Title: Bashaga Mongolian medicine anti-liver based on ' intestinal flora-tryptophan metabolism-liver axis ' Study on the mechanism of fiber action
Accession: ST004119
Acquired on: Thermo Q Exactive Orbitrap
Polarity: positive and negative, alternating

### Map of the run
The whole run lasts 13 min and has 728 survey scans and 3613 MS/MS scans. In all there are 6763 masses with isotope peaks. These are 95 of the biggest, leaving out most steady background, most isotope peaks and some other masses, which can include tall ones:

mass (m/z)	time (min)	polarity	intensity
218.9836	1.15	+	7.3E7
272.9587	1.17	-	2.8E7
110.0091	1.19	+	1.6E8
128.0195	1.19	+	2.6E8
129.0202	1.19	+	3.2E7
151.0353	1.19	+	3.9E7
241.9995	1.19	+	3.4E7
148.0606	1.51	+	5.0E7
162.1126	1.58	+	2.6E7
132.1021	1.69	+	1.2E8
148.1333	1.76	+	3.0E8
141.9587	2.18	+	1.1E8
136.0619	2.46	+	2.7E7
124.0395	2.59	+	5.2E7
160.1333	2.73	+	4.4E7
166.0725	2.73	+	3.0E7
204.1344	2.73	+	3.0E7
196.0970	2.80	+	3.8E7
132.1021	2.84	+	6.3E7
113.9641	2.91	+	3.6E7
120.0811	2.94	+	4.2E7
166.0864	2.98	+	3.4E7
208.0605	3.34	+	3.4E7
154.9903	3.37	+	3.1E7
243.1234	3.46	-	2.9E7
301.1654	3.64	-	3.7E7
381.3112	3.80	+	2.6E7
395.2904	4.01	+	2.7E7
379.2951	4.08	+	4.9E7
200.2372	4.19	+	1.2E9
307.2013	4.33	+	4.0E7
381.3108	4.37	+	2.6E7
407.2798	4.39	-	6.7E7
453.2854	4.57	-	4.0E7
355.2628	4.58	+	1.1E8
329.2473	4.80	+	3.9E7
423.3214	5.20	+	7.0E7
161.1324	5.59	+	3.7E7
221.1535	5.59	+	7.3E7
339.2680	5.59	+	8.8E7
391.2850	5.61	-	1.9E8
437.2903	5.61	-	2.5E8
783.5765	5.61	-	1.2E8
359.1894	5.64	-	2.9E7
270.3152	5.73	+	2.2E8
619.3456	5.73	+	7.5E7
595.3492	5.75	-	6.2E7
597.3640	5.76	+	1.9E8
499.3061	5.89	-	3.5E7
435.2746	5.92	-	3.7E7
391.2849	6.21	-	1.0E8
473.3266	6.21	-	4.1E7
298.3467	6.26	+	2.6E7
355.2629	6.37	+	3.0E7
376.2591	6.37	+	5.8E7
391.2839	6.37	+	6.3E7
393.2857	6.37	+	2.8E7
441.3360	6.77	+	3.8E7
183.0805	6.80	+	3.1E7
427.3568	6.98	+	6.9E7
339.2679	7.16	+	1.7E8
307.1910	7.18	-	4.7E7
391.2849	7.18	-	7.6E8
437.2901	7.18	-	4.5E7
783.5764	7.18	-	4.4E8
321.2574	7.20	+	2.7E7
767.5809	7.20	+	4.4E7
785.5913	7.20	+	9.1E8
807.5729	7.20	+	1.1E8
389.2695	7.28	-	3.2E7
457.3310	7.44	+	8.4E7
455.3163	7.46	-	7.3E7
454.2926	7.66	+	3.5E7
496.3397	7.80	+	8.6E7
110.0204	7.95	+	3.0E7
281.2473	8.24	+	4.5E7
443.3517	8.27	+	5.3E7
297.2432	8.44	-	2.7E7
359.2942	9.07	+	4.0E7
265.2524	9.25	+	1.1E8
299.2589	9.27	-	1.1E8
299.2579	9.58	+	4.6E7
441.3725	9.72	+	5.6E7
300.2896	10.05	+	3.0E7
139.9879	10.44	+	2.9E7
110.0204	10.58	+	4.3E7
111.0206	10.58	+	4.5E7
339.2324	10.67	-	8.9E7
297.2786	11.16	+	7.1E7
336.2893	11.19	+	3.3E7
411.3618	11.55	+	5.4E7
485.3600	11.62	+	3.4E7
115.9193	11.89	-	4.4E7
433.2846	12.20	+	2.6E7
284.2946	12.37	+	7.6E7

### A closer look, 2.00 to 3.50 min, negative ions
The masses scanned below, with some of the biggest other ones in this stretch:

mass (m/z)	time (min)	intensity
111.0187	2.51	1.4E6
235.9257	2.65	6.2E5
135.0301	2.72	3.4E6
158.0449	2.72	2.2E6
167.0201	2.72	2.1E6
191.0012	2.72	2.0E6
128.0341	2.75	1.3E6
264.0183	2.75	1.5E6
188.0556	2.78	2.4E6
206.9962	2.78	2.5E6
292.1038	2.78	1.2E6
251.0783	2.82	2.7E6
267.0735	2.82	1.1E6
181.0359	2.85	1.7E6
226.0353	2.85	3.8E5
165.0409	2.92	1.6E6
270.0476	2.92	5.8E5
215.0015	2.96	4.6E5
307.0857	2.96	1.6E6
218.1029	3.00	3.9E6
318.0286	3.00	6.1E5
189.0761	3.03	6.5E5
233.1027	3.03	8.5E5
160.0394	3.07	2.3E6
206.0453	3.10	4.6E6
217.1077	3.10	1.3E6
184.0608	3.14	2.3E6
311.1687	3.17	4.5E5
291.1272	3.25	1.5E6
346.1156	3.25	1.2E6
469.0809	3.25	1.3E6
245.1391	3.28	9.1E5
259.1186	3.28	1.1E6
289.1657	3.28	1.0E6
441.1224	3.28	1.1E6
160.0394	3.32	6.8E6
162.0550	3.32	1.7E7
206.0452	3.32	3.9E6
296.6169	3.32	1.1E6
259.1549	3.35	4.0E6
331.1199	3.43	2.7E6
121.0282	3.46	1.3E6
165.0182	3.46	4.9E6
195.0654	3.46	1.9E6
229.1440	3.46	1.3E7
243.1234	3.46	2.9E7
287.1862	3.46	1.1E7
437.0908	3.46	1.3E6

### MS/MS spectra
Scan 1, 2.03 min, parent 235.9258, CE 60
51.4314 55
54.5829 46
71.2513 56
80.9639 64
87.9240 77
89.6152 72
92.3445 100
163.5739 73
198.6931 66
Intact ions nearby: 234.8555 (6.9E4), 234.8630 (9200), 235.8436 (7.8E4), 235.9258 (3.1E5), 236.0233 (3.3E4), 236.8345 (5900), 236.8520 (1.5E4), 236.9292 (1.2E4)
Reads as inorganic or metal-containing ion. A better scan would help confirm this.

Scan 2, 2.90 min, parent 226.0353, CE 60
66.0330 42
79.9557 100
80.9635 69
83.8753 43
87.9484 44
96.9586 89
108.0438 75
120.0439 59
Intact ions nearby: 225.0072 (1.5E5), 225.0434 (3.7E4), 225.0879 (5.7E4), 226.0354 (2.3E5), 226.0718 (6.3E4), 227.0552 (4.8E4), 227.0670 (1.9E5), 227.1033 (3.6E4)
Reads as inorganic or metal-containing ion.

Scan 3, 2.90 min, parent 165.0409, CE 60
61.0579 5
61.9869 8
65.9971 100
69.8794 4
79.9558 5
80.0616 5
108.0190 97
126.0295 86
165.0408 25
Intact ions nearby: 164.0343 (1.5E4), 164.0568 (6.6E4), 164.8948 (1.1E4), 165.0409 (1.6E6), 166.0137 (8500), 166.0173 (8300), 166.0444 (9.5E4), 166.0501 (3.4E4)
Composition C6H5N4O2-; not identified further.

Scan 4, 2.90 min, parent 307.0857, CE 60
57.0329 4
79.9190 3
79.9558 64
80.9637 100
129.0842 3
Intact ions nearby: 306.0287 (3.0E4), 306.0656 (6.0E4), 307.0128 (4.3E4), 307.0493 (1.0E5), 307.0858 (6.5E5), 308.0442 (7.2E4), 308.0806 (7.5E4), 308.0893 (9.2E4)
Composition C12H19O7S-; not identified further. A better scan would help confirm this. Much of the strong signal is not assigned to this ion.

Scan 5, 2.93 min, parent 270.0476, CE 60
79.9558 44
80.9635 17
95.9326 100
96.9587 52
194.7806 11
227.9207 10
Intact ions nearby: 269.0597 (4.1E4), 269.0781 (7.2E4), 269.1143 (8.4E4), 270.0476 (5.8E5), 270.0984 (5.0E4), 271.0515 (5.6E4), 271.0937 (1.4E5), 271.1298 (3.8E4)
Reads as inorganic or metal-containing ion.

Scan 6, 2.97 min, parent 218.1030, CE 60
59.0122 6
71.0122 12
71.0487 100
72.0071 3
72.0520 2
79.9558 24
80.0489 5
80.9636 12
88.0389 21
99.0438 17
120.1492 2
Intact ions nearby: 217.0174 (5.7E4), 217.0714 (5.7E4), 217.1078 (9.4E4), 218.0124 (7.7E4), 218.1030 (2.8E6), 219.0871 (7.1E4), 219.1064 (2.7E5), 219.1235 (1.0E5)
Tentatively pantothenic acid, CC(C)(CO)C(O)C(=O)NCCC(=O)O (C9H17NO5, [M-H]-). Much of the strong signal is not assigned to this ion.

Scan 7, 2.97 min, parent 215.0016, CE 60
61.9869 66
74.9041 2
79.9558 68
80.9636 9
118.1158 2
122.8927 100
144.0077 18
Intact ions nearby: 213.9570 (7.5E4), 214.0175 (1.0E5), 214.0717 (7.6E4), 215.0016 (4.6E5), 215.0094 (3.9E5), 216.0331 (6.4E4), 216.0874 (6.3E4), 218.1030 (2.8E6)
Reads as inorganic or metal-containing ion. The spectrum may be mixed.

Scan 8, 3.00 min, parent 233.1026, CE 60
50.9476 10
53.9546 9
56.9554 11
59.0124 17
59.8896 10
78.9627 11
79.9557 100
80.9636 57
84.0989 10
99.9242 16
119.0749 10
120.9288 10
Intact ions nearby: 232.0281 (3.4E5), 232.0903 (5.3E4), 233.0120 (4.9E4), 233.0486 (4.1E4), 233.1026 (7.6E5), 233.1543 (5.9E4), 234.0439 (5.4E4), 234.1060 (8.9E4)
Reads as inorganic or metal-containing ion. A better scan would help confirm this.

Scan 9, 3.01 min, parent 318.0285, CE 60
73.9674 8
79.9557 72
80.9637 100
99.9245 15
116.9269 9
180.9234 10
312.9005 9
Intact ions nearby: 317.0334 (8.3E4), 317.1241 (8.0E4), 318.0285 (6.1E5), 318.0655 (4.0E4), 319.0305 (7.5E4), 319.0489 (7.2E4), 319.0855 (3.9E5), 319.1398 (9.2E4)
Reads as inorganic or metal-containing ion.

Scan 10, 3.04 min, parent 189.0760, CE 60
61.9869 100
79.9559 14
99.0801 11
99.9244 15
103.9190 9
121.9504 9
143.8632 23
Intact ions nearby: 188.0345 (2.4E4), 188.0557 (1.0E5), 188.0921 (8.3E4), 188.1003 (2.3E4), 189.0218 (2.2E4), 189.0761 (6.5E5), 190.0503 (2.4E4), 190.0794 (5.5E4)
Reads as inorganic or metal-containing ion.

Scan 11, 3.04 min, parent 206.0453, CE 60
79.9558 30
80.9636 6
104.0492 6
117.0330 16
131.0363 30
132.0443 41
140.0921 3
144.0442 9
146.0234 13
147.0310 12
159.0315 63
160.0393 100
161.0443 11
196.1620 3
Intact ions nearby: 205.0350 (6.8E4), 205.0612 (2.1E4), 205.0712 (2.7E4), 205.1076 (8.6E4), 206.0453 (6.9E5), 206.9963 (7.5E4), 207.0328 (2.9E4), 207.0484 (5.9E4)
Ion formula probably C10H8NO4-.

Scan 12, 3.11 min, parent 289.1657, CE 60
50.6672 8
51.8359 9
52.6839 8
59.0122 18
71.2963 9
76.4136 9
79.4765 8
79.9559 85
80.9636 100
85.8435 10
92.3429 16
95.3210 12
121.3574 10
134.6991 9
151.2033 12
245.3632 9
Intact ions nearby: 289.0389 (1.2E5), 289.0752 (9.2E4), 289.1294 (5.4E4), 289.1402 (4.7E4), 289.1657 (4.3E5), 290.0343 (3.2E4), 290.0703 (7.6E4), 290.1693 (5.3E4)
Ion formula probably C14H25O6-. A better scan would help confirm this. Much of the strong signal is not assigned to this ion.

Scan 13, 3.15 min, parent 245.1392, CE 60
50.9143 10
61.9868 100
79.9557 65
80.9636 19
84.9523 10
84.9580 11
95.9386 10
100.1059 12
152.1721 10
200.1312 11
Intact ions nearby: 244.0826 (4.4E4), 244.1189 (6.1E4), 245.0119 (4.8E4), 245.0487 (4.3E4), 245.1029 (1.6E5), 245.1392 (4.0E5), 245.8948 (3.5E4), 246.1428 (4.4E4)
Ion formula probably C12H21O5-. Much of the strong signal is not assigned to this ion.

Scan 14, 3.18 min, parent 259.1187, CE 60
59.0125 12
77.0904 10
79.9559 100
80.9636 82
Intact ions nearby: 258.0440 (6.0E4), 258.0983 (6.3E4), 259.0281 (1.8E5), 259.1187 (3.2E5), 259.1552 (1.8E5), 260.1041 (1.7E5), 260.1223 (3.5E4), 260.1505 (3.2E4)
Ion formula probably C12H19O6-. A better scan would help confirm this. Much of the strong signal is not assigned to this ion. The spectrum may be mixed.

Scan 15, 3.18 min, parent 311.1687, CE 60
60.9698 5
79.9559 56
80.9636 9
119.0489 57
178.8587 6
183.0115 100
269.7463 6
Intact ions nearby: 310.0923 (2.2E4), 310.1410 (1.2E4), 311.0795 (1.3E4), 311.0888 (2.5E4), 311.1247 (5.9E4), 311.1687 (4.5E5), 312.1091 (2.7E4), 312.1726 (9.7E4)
Ion formula probably C17H27O3S-. The call may need more than this one scan.

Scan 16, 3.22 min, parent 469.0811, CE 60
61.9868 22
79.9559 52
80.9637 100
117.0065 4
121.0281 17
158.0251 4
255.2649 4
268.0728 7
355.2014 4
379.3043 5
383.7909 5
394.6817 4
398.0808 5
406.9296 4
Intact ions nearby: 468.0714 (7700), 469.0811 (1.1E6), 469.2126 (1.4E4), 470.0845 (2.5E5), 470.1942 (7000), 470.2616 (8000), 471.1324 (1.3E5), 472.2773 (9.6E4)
Reads as inorganic or metal-containing ion.

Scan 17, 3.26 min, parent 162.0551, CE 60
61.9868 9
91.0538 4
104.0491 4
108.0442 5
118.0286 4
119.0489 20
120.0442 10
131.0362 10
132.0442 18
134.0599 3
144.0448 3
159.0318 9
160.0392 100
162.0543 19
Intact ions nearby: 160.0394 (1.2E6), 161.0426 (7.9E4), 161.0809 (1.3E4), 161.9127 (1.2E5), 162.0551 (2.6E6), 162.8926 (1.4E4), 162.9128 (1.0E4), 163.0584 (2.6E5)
Mass differences fit CH2O to 132.0442, C2H2O to 120.0442, HNCO to 119.0489. No formula scored well. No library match.

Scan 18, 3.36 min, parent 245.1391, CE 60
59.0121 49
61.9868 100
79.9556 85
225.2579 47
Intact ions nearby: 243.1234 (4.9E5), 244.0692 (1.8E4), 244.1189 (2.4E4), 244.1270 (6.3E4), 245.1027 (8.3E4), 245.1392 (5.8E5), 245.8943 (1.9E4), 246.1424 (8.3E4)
Ion formula probably C12H21O5-. Much of the strong signal is not assigned to this ion.

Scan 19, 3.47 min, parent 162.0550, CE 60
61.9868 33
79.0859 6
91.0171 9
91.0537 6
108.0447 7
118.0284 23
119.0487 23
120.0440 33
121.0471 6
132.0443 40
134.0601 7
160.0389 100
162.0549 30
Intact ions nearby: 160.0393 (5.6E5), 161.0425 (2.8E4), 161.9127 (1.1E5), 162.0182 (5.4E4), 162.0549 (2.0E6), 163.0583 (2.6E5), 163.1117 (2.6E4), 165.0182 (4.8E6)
Mass differences fit CH2O to 132.0443, C2H2O to 120.0440, HNCO to 119.0487. No formula scored well. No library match.

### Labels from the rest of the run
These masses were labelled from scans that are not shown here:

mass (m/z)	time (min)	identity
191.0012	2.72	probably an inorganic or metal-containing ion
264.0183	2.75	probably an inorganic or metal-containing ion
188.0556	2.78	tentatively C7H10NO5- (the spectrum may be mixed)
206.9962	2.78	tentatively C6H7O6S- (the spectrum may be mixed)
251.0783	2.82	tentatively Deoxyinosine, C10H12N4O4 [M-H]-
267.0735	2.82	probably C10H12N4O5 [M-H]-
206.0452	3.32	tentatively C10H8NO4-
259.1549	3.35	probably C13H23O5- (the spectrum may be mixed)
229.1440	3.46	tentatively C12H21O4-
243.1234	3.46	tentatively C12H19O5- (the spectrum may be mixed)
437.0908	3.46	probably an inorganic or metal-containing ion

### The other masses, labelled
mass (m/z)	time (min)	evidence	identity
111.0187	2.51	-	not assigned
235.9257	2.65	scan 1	probably an inorganic or metal-containing ion
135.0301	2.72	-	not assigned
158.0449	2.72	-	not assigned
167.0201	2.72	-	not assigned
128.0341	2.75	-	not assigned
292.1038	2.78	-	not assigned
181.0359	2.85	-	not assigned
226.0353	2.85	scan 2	probably an inorganic or metal-containing ion
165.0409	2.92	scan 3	probably C6H5N4O2-
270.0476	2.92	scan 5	probably an inorganic or metal-containing ion
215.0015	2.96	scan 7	probably an inorganic or metal-containing ion
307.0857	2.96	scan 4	probably C12H19O7S- (the spectrum may be mixed)
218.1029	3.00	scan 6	tentatively pantothenic acid, C9H17NO5 [M-H]- (the spectrum may be mixed)
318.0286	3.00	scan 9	probably an inorganic or metal-containing ion
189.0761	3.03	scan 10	probably an inorganic or metal-containing ion
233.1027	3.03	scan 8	probably an inorganic or metal-containing ion
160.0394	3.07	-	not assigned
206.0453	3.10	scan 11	tentatively C10H8NO4-
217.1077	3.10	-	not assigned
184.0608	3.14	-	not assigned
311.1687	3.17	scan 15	tentatively C17H27O3S-
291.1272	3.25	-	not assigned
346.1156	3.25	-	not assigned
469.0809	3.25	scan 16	probably an inorganic or metal-containing ion
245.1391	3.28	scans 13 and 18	tentatively C12H21O5- (the spectrum may be mixed)
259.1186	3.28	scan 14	tentatively C12H19O6- (the spectrum may be mixed)
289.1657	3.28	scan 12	tentatively C14H25O6- (the spectrum may be mixed)
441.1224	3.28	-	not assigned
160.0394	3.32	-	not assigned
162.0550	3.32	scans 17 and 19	not assigned
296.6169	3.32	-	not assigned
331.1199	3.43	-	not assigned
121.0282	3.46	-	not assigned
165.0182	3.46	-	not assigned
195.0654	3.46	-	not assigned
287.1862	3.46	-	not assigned